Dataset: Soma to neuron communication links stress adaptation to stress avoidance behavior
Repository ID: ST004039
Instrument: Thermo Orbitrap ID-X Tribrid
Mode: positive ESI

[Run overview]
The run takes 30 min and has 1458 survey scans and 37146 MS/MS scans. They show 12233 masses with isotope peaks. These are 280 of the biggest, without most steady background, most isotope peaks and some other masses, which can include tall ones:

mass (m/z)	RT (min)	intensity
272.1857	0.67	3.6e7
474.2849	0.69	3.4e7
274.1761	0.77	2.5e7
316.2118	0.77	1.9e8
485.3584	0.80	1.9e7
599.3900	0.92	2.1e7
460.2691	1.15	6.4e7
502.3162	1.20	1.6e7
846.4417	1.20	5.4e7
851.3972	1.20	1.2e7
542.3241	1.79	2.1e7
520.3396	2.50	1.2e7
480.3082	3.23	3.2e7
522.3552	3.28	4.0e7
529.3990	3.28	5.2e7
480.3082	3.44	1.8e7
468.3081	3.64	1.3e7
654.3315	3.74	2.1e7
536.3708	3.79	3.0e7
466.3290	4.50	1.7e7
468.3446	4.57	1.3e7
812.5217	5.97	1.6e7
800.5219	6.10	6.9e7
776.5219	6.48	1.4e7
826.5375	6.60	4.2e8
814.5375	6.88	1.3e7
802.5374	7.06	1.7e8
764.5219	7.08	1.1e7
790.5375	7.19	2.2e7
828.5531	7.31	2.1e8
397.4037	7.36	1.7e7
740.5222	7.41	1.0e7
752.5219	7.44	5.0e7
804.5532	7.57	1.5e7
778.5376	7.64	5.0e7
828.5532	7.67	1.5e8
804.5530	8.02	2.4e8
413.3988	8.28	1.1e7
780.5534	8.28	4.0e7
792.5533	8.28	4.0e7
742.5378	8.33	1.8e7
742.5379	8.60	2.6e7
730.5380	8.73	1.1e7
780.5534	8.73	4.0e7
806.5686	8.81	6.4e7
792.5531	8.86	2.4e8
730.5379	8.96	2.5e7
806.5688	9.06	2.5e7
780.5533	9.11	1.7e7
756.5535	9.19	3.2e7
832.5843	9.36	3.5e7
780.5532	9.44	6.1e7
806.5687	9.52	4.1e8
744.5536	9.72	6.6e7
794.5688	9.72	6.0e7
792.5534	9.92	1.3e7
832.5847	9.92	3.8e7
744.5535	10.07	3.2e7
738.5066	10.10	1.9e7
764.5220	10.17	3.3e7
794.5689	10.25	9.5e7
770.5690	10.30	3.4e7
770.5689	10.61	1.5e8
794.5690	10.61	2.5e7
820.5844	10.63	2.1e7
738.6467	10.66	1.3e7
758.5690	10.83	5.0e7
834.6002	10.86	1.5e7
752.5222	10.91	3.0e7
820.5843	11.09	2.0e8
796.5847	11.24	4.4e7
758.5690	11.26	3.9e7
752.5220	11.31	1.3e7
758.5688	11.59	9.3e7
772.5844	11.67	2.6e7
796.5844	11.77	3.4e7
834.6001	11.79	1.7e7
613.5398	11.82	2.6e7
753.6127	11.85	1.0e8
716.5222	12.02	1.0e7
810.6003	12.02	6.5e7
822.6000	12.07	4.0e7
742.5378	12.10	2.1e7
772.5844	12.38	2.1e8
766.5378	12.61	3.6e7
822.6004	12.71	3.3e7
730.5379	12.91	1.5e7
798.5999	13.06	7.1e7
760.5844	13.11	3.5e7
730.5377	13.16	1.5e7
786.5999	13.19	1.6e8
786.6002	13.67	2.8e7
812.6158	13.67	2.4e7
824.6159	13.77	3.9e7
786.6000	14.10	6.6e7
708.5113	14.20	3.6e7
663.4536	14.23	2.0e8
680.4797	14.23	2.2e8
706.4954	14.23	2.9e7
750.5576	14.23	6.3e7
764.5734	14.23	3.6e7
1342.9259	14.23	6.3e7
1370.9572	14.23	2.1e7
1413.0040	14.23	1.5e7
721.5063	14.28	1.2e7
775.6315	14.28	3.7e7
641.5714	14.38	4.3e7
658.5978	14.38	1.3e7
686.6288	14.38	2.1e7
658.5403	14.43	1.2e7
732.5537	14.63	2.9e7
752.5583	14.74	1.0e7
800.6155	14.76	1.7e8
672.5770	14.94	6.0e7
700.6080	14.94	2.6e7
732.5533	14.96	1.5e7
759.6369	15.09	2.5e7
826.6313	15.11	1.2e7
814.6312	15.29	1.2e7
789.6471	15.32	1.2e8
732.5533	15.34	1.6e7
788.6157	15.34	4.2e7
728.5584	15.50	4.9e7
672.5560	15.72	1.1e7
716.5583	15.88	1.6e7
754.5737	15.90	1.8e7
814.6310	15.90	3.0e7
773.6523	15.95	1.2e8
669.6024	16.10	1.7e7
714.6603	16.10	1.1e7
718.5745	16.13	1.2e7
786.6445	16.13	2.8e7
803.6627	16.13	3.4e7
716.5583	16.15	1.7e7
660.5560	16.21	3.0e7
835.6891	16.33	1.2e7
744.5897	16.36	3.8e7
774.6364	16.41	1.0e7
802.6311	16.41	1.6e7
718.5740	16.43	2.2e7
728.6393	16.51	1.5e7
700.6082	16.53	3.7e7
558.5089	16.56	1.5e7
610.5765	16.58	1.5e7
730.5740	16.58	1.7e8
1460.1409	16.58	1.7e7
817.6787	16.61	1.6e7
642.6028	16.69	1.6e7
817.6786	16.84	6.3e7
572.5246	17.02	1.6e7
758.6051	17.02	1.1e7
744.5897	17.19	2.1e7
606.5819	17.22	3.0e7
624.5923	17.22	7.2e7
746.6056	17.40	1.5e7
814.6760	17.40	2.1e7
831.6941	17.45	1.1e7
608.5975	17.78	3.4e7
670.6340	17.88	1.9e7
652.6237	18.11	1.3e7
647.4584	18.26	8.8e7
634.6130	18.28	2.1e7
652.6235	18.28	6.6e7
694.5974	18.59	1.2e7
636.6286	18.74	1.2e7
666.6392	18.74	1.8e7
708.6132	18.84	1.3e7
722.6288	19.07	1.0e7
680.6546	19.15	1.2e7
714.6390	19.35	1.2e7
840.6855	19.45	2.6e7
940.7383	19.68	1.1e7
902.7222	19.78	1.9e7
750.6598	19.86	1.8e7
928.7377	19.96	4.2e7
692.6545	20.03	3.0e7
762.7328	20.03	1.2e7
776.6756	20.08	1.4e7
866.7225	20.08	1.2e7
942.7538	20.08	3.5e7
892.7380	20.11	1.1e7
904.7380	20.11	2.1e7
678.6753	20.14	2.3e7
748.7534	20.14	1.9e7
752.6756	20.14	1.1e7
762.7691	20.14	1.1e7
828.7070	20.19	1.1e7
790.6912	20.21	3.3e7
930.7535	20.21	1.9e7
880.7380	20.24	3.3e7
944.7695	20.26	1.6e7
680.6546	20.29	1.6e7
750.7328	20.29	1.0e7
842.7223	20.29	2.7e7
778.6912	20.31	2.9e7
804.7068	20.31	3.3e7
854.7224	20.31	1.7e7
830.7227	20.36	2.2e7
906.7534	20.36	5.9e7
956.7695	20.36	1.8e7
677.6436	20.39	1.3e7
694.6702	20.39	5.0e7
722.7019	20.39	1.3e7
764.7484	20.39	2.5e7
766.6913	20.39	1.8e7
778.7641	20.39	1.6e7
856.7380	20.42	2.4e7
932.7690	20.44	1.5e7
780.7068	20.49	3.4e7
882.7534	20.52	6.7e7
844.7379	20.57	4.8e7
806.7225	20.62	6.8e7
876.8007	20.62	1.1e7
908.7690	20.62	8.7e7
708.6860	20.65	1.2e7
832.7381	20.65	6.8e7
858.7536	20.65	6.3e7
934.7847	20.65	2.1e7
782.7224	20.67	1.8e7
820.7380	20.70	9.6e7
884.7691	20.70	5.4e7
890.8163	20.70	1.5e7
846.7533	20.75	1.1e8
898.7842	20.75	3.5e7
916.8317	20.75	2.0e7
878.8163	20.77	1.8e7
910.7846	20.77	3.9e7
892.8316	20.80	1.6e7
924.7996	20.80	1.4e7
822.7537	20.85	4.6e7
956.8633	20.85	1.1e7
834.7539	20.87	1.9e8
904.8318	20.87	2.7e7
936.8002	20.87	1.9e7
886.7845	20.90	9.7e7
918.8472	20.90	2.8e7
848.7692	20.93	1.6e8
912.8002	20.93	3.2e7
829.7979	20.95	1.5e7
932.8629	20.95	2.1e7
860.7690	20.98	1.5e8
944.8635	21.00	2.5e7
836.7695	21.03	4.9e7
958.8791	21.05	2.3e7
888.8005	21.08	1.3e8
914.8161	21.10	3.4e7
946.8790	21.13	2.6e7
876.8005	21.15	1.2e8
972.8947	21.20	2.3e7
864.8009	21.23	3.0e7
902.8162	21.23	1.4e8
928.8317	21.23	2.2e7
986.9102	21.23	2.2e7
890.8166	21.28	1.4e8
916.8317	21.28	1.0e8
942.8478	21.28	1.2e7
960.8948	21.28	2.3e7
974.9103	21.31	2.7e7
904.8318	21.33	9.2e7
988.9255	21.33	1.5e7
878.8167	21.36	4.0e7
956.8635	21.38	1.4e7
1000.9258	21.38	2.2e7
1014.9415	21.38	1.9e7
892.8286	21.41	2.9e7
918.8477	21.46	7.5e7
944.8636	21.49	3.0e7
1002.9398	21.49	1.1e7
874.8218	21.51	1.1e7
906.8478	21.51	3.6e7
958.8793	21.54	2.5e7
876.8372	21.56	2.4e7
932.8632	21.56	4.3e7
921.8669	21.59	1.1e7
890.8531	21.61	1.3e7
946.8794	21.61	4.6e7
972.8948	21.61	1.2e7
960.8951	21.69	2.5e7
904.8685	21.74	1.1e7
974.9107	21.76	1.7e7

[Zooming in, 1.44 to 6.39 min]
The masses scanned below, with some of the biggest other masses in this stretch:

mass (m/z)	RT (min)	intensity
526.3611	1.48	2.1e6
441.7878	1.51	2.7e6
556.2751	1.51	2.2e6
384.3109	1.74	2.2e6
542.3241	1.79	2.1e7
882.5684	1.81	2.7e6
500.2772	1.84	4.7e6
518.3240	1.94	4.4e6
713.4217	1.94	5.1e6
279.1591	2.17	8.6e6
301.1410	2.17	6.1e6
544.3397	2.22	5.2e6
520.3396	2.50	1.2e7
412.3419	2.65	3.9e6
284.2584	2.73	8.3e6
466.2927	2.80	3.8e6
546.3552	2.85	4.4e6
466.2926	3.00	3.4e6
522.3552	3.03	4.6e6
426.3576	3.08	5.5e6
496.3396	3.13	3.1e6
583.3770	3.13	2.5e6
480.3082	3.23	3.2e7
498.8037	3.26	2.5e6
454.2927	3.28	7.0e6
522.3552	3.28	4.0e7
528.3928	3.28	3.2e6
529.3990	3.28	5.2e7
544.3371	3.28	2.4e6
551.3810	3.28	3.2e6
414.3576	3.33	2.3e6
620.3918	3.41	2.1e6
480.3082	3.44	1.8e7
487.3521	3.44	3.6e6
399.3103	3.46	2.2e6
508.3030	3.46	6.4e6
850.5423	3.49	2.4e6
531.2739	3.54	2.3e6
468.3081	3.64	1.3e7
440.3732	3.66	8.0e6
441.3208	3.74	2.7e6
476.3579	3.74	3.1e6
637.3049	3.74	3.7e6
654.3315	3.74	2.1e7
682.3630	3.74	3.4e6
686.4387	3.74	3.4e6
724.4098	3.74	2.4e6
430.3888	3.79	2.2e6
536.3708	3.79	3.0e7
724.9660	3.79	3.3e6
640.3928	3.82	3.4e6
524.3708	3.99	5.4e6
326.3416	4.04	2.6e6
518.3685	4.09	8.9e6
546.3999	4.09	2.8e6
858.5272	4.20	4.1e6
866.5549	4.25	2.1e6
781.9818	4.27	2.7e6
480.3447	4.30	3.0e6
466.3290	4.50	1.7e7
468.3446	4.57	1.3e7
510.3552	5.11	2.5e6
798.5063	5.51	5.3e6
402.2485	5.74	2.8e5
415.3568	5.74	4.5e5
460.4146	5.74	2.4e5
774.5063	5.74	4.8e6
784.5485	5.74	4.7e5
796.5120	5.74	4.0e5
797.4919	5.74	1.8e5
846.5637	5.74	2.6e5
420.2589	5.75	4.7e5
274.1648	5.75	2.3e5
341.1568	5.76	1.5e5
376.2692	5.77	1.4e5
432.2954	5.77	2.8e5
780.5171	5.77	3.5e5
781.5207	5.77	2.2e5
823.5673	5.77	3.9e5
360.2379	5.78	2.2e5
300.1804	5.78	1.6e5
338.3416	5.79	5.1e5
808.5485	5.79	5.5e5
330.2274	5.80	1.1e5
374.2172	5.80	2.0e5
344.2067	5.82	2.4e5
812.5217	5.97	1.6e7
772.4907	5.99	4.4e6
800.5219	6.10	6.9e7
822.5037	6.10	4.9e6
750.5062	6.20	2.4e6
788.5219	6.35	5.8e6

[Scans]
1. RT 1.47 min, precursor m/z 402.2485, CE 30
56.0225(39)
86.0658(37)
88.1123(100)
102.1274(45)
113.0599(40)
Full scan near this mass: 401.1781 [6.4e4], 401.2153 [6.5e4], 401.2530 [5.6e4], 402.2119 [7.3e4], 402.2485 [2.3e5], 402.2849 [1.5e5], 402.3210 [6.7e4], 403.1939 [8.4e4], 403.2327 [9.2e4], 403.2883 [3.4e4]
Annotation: Ion formula probably C20H36NO7+. Another ion of the same compound would help confirm this. Confidence 0.75. The spectrum may be mixed.
Peak formulas, by exact mass: 88.1123 C5H14N+; 102.1274 C6H16N+; 113.0599 C6H9O2+

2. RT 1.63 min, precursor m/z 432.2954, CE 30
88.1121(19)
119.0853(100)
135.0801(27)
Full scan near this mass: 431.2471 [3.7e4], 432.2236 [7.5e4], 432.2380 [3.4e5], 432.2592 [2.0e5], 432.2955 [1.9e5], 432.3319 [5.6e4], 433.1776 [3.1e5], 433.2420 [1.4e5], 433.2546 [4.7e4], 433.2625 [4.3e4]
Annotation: Tentative formulas, best first: C22H42NO7+, score 0.90. Under C22H42NO7+: peaks explained: 135.0801 C9H11O+, 119.0853 C9H11+, 88.1121 C5H14N+. The spectrum may be mixed.

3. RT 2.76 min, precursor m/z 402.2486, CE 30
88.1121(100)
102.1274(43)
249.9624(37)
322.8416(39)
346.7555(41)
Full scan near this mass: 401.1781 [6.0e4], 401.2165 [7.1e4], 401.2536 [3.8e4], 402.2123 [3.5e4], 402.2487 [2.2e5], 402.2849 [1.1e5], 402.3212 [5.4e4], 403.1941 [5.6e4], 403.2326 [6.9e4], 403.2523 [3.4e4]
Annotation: Ion formula probably C20H36NO7+. Another ion of the same compound would help confirm this. Confidence 0.80. The spectrum may be mixed.
Peak formulas, by exact mass: 88.1121 C5H14N+; 102.1274 C6H16N+

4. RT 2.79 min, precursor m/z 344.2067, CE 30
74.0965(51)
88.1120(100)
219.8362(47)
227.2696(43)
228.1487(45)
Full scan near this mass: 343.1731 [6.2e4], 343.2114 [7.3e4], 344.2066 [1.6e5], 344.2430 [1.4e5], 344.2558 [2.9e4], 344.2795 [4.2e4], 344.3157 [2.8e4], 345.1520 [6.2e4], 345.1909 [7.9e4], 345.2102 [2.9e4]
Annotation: Ion formula C17H30NO6+; adduct and structure open. Another ion of the same compound would help confirm this. Confidence 0.93.
Peak formulas, by exact mass: 74.0965 C4H12N+; 88.1120 C5H14N+

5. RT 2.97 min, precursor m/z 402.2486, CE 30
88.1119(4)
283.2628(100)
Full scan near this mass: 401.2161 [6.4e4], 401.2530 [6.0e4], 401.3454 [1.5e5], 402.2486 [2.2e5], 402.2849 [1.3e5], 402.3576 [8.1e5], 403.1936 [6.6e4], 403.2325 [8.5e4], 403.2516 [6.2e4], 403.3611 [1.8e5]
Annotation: Ion formula probably C20H36NO7+. Another ion of the same compound would help confirm this. Confidence 0.56. The spectrum may be mixed.
Peak formulas, by exact mass: 88.1119 C5H14N+; 283.2628 C18H35O2+

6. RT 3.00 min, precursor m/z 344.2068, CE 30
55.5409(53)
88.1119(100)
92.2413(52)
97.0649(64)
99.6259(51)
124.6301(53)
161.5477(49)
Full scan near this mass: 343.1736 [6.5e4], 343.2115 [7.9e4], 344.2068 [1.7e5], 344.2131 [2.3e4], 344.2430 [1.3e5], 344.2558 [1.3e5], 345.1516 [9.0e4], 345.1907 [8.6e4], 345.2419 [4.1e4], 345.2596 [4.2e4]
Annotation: Ion formula probably C17H30NO6+. Another ion of the same compound would help confirm this. The spectrum may be mixed.

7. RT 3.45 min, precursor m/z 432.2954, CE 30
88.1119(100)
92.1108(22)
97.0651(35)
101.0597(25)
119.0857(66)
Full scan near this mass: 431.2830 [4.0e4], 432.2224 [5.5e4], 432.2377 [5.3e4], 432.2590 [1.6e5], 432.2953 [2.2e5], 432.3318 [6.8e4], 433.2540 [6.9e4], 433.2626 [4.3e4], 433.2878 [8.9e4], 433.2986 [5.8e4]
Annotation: Small ions: 119.0857 C9H11+, 101.0597 C5H9O2+, 88.1119 C5H14N+. The spectrum may be mixed.

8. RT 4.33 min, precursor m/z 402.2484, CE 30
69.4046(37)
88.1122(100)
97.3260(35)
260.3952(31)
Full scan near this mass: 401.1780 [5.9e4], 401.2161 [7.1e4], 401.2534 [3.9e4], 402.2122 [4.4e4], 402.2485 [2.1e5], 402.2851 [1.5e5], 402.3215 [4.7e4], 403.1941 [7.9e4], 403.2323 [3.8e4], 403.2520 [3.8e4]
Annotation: Ion formula probably C20H36NO7+. This scan alone may not settle the call. Much of the strong signal is not assigned to this ion. The spectrum may be mixed.

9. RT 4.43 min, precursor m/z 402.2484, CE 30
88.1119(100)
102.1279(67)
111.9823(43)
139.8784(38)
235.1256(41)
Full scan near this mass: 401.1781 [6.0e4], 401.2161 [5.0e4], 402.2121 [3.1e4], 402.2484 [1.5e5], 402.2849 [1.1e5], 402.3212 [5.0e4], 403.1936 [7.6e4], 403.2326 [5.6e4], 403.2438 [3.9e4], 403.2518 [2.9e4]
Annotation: Ion formula probably C20H36NO7+. This scan alone may not settle the call. Confidence 0.83. The spectrum may be mixed.
Peak formulas, by exact mass: 88.1119 C5H14N+; 102.1279 C6H16N+

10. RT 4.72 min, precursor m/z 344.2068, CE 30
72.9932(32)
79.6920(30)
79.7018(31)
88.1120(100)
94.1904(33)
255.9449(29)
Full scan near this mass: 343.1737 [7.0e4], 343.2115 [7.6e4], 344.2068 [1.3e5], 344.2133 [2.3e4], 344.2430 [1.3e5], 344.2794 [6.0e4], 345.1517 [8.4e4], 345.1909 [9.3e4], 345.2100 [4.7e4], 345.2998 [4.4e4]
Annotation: Ion formula probably C17H30NO6+. This scan alone may not settle the call. The spectrum may be mixed.

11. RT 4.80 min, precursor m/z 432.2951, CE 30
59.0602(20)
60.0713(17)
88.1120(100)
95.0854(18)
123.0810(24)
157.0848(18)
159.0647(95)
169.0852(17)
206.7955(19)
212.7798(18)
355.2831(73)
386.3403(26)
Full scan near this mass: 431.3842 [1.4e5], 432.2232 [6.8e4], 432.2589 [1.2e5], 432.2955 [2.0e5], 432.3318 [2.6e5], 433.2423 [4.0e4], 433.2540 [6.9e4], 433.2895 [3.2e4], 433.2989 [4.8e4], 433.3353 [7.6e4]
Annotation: Tentative formulas, best first: C22H42NO7+, score 0.76. Under C22H42NO7+: peaks explained: 355.2831 C21H39O4+, 169.0852 C9H13O3+, 159.0647 C7H11O4+, 157.0848 C8H13O3+, 123.0810 C8H11O+, 95.0854 C7H11+. The spectrum may be mixed.

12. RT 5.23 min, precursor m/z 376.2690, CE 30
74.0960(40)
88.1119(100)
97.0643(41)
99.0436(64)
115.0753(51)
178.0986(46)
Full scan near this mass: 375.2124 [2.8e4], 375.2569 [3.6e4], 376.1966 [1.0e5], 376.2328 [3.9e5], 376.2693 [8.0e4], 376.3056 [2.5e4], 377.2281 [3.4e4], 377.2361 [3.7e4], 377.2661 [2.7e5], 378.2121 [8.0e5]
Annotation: Ion formula probably C19H38NO6+. Confidence 0.68. The spectrum may be mixed.
Peak formulas, by exact mass: 74.0960 C4H12N+; 88.1119 C5H14N+; 97.0643 C6H9O+; 99.0436 C5H7O2+; 115.0753 C6H11O2+; 178.0986 C11H14O2+•

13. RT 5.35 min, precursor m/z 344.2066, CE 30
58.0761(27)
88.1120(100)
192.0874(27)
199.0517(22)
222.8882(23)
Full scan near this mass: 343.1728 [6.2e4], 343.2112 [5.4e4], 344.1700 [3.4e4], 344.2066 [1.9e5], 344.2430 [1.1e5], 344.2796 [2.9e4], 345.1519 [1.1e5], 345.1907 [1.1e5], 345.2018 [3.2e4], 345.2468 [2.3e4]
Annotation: Ion formula C17H30NO6+; adduct and structure open. Another ion of the same compound would help confirm this. Confidence 0.92.
Peak formulas, by exact mass: 88.1120 C5H14N+

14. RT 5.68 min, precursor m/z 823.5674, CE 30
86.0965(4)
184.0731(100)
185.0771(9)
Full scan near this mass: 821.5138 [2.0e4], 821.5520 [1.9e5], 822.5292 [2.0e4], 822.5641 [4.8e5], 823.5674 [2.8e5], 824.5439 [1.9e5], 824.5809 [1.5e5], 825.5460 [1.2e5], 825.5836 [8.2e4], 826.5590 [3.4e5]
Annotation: Likely the lipid PC 38:6;O (C46H80NO9P, [M+H]+). What was isolated is the M+1 isotope of that ion. Confidence 0.83.

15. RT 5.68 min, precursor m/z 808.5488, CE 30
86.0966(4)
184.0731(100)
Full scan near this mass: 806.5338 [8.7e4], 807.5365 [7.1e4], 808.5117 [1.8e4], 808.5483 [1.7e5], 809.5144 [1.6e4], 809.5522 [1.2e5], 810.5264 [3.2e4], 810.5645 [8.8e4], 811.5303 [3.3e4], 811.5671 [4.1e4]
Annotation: Ion formula probably C45H79NO9P+.
Peak formulas, by exact mass: 86.0966 C5H12N+; 184.0731 C5H15NO4P+

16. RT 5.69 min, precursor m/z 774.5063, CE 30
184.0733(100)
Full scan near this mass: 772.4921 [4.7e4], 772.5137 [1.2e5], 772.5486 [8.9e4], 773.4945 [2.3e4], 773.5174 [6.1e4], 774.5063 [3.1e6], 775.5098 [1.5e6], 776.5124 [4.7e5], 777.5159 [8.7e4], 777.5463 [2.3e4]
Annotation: Likely formula C44H72NO8P ([M+H]+, ion C44H73NO8P+). Confidence 0.99. Class: Glycerophospholipids.
Peak formulas, by exact mass: 184.0733 C5H15NO4P+

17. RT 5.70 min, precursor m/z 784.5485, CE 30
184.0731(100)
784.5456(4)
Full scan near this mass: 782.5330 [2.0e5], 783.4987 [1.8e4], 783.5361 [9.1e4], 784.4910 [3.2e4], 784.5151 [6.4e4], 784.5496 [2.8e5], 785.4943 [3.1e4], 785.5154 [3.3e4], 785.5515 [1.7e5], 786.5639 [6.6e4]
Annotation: Ion formula probably C43H79NO9P+.
Peak formulas, by exact mass: 184.0731 C5H15NO4P+; 784.5456 C43H79NO9P+ precursor

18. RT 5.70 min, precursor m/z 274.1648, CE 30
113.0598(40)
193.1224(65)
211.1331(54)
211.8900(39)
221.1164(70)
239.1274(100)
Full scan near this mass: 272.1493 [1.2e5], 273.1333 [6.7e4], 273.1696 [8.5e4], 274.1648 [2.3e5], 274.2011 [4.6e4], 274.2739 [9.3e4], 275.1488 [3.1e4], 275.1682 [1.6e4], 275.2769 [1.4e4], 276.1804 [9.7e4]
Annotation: Likely formula C13H20O5 ([M+NH4]+, ion C13H24NO5+). Confidence 0.98.
Peak formulas, by exact mass: 113.0598 C6H9O2+; 193.1224 C12H17O2+; 211.1331 C12H19O3+ loss of CH5NO2; 221.1164 C13H17O3+ loss of 2 H2O + NH3; 239.1274 C13H19O4+ loss of H2O + NH3

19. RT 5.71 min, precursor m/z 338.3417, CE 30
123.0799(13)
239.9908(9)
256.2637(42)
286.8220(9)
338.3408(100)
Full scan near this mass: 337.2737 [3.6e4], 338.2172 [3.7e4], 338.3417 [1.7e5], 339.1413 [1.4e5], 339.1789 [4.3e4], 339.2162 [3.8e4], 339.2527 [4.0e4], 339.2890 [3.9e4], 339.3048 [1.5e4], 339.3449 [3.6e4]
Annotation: Ion formula C22H44NO+; adduct and structure open. Confidence 0.96.
Peak formulas, by exact mass: 123.0799 C8H11O+; 256.2637 C16H34NO+ loss of C6H10; 338.3408 C22H44NO+ precursor

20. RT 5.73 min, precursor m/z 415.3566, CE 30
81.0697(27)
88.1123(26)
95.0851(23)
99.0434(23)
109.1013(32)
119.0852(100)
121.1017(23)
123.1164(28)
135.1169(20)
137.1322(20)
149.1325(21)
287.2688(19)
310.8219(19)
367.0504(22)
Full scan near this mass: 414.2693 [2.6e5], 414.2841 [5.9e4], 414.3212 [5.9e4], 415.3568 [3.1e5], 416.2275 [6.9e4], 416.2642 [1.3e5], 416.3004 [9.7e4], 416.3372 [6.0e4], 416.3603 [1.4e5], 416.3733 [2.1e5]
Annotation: Ion formula probably C28H47O2+. Confidence 0.60.
Peak formulas, by exact mass: 81.0697 C6H9+; 95.0851 C7H11+; 99.0434 C5H7O2+; 109.1013 C8H13+; 119.0852 C9H11+; 121.1017 C9H13+; 123.1164 C9H15+; 135.1169 C10H15+; 137.1322 C10H17+; 149.1325 C11H17+

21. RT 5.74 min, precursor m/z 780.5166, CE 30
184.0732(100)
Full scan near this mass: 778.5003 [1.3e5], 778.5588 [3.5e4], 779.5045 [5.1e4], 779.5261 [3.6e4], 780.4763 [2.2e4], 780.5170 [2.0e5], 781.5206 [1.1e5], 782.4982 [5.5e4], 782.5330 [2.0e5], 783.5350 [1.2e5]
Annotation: Ion formula probably C43H75NO9P+. Confidence 0.68. Class: Glycerophospholipids.
Peak formulas, by exact mass: 184.0732 C5H15NO4P+

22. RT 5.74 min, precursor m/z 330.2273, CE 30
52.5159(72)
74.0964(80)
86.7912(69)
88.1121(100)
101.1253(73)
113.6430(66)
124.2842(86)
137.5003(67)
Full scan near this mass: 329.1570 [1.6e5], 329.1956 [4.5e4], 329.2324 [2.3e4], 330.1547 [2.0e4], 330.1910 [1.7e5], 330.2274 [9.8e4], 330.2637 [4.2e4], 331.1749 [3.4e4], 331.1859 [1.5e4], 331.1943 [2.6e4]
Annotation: Ion formula probably C17H32NO5+. Much of the strong signal is not assigned to this ion. The spectrum may be mixed.

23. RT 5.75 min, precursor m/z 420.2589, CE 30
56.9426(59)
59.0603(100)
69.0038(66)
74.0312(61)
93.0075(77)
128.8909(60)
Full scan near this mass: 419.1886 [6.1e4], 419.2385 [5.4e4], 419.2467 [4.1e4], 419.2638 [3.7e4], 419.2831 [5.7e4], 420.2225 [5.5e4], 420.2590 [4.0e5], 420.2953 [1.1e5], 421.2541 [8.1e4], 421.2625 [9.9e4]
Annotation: Ion formula probably C20H38NO8+. This scan alone may not settle the call. Much of the strong signal is not assigned to this ion.

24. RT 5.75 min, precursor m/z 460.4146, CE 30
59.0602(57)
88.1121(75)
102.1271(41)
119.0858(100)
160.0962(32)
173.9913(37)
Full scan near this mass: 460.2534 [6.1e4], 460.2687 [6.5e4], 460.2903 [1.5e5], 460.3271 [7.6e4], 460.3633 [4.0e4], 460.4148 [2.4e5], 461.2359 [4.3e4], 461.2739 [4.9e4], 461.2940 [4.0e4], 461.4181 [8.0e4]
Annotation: Ion formula probably C30H54NO2+. This scan alone may not settle the call. Confidence 0.83. The spectrum may be mixed.
Peak formulas, by exact mass: 88.1121 C5H14N+; 102.1271 C6H16N+; 119.0858 C9H11+

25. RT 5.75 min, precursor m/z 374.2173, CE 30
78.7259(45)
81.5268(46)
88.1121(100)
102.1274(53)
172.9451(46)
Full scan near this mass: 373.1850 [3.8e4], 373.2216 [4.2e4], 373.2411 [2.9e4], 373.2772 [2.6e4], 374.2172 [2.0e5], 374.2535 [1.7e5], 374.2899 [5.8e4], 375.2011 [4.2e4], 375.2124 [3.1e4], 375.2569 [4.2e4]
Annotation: Ion formula probably C18H32NO7+. This scan alone may not settle the call. Confidence 0.83. The spectrum may be mixed.
Peak formulas, by exact mass: 88.1121 C5H14N+; 102.1274 C6H16N+

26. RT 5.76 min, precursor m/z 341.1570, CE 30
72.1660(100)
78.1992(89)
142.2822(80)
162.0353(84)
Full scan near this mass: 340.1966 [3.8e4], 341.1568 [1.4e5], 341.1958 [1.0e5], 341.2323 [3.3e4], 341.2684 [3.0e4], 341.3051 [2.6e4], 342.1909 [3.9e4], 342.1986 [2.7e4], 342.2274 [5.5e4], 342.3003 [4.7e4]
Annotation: Ion formula probably C15H26NaO7+. Another ion of the same compound would help confirm this. Much of the strong signal is not assigned to this ion. The spectrum may be mixed.

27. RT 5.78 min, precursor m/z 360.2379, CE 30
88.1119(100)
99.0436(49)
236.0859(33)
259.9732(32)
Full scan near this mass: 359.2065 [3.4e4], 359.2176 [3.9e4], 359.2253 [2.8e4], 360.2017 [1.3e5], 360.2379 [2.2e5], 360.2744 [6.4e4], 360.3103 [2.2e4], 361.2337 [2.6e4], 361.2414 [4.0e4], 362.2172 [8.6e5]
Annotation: Ion formula probably C18H34NO6+. Confidence 0.64.
Peak formulas, by exact mass: 88.1119 C5H14N+; 99.0436 C5H7O2+

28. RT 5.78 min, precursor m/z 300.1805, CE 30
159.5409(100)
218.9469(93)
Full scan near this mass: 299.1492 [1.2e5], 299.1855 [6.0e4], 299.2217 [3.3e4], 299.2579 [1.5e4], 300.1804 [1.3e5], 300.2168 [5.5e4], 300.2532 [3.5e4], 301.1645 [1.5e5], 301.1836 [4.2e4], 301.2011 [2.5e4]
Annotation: Ion formula probably C15H26NO5+. This scan alone may not settle the call. Much of the strong signal is not assigned to this ion.

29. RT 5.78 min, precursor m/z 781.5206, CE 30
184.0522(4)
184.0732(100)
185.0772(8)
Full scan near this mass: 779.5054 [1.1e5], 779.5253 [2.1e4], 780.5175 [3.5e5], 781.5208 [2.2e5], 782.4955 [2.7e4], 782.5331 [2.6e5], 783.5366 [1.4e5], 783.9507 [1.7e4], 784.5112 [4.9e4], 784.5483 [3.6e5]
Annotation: Ion formula probably C43H75NO9P+.

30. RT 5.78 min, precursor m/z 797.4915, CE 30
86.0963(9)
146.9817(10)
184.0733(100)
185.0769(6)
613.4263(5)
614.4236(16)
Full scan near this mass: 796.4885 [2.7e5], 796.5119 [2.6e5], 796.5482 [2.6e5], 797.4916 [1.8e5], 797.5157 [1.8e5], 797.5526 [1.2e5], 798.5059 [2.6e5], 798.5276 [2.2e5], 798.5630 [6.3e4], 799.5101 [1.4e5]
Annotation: Ion formula probably C44H72NNaO8P+. Confidence 0.77. Class: Glycerophospholipids. What was isolated is the M+1 isotope of that ion. The spectrum may be mixed.

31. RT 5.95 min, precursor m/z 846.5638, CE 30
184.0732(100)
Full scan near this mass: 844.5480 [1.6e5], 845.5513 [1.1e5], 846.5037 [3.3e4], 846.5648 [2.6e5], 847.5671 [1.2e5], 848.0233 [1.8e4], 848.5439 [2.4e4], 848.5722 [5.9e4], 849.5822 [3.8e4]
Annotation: Likely the lipid PC 40:8;O (C48H80NO9P, [M+H]+). Confidence 0.82.
Peak formulas, by exact mass: 184.0732 C5H15NO4P+

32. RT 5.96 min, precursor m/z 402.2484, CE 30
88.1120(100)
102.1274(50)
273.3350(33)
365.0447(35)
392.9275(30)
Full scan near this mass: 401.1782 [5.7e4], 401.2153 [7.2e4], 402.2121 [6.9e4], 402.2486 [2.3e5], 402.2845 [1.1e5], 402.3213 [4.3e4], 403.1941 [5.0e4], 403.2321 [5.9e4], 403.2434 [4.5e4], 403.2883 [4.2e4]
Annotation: Ion formula probably C20H36NO7+. Another ion of the same compound would help confirm this. Confidence 0.82. The spectrum may be mixed.
Peak formulas, by exact mass: 88.1120 C5H14N+; 102.1274 C6H16N+

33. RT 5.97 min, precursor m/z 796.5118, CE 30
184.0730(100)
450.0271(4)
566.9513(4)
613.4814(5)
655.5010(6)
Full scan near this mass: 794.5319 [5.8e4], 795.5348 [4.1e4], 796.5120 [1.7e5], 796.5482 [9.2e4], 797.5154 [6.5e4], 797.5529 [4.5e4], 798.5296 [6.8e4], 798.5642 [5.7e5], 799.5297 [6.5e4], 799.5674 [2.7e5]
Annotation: Tentatively the lipid PS 37:5 (C43H74NO10P, [M+H]+). Confidence 0.64.
Peak formulas, by exact mass: 184.0730 C5H15NO4P+; 613.4814 C39H65O5+

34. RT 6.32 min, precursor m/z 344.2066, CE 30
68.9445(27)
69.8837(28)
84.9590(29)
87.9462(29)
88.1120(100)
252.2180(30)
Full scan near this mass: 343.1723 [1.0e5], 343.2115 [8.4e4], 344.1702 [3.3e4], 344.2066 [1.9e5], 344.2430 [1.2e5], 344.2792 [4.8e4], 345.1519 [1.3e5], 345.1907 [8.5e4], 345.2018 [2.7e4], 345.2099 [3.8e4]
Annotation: Ion formula C17H30NO6+; adduct and structure open. Another ion of the same compound would help confirm this. The spectrum may be mixed.

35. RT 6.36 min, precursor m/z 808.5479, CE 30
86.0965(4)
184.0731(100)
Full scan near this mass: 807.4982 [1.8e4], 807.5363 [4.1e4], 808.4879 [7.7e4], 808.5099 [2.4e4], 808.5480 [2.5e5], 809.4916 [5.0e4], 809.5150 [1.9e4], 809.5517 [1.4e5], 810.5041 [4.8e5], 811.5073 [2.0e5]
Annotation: Ion formula probably C43H80NNaO9P+. Another ion of the same compound would help confirm this. Confidence 0.77.
Peak formulas, by exact mass: 86.0965 C5H12N+

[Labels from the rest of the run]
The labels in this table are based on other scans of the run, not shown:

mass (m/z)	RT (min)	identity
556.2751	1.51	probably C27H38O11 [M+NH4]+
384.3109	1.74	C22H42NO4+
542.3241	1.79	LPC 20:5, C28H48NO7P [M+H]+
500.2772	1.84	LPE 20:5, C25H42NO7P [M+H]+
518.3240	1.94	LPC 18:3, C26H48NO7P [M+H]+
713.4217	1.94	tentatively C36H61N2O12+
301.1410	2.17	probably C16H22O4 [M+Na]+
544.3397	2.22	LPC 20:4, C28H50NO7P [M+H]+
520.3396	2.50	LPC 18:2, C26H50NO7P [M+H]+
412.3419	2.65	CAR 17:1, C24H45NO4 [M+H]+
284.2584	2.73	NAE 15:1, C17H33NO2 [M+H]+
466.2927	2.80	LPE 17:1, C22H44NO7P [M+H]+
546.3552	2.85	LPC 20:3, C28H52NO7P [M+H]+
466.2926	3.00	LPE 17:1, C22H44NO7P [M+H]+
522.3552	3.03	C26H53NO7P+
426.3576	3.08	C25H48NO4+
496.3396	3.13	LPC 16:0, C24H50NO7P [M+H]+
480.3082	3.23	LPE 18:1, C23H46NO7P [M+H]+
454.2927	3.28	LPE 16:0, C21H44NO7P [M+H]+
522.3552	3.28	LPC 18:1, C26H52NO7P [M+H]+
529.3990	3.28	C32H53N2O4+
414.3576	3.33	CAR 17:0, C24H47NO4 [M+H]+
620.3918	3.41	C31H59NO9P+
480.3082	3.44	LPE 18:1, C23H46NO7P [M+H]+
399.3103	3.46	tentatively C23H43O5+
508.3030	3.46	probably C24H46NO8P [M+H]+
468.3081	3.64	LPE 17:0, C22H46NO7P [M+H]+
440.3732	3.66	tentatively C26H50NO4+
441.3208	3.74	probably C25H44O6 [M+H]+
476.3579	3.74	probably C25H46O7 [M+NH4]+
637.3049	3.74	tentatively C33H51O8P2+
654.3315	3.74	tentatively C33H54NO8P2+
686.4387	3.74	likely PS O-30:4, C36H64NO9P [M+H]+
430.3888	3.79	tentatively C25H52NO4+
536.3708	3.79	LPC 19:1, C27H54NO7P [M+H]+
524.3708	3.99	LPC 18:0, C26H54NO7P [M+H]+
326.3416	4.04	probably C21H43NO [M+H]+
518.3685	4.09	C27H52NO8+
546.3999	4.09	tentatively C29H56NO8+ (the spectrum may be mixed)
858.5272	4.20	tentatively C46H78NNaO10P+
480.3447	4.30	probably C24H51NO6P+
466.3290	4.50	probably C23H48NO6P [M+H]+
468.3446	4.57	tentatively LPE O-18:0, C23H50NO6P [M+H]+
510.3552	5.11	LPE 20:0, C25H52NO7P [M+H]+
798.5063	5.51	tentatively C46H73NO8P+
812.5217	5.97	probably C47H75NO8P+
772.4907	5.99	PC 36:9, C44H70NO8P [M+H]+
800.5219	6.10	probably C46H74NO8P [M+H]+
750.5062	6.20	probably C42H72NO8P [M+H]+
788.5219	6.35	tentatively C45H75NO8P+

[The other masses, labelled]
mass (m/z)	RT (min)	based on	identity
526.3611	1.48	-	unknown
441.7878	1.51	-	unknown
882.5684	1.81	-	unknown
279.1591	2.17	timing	probably [M+H]+ of the molecule that gives 301.1410 (C16H22O4)
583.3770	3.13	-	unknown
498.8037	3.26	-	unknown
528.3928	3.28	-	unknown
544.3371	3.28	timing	probably [M+Na]+ of the molecule that gives 522.3552 (LPC 18:1)
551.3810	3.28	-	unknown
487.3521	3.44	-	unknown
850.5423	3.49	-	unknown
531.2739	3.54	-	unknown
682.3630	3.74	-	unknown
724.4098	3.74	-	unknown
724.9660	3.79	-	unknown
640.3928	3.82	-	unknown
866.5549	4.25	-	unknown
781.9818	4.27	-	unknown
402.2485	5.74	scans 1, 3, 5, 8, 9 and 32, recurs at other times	tentatively C20H36NO7+ (the spectrum may be mixed) (perhaps background, or a peak's tail)
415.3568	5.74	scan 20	tentatively C28H47O2+
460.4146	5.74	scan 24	tentatively C30H54NO2+ (the spectrum may be mixed)
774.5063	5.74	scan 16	probably C44H72NO8P [M+H]+
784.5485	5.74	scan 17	tentatively C43H79NO9P+
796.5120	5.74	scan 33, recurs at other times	tentatively PS 37:5, C43H74NO10P [M+H]+ (perhaps background, or a peak's tail)
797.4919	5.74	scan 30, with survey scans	probably an isotope peak of 796.4883
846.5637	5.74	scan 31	likely PC 40:8;O, C48H80NO9P [M+H]+
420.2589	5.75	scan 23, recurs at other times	tentatively C20H38NO8+ (the spectrum may be mixed) (perhaps background, or a peak's tail)
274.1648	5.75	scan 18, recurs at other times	probably C13H20O5 [M+NH4]+ (perhaps background, or a peak's tail)
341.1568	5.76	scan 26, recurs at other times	tentatively C15H26NaO7+ (the spectrum may be mixed) (perhaps background, or a peak's tail)
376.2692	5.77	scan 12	tentatively C19H38NO6+ (the spectrum may be mixed)
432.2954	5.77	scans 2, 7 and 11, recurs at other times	unknown (perhaps background, or a peak's tail)
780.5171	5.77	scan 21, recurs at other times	tentatively C43H75NO9P+ (perhaps background, or a peak's tail)
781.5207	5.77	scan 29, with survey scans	probably an isotope peak of 780.5171
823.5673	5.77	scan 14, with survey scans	probably an isotope peak of 822.5641
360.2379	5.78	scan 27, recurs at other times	tentatively C18H34NO6+ (perhaps background, or a peak's tail)
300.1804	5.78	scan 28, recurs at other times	tentatively C15H26NO5+ (the spectrum may be mixed) (perhaps background, or a peak's tail)
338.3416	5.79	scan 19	C22H44NO+
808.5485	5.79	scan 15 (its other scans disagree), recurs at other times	tentatively C45H79NO9P+ (perhaps background, or a peak's tail)
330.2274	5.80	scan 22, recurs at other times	tentatively C17H32NO5+ (the spectrum may be mixed) (perhaps background, or a peak's tail)
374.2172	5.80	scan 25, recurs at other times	tentatively C18H32NO7+ (the spectrum may be mixed) (perhaps background, or a peak's tail)
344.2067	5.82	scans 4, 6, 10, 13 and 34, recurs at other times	probably C17H30NO6+ (perhaps background, or a peak's tail)
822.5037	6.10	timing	probably [M+Na]+ of the molecule that gives 800.5219 (C46H74NO8P)

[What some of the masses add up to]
- At 2.17 min, 2 masses probably come from one molecule, C16H22O4: 301.1410 [M+Na]+ and 279.1591 [M+H]+.
- At 3.28 min, 2 masses probably come from one molecule, LPC 18:1 (C26H52NO7P): 522.3552 [M+H]+ and 544.3371 [M+Na]+.
- At 6.10 min, 2 masses probably come from one molecule, C46H74NO8P: 800.5219 [M+H]+ and 822.5037 [M+Na]+.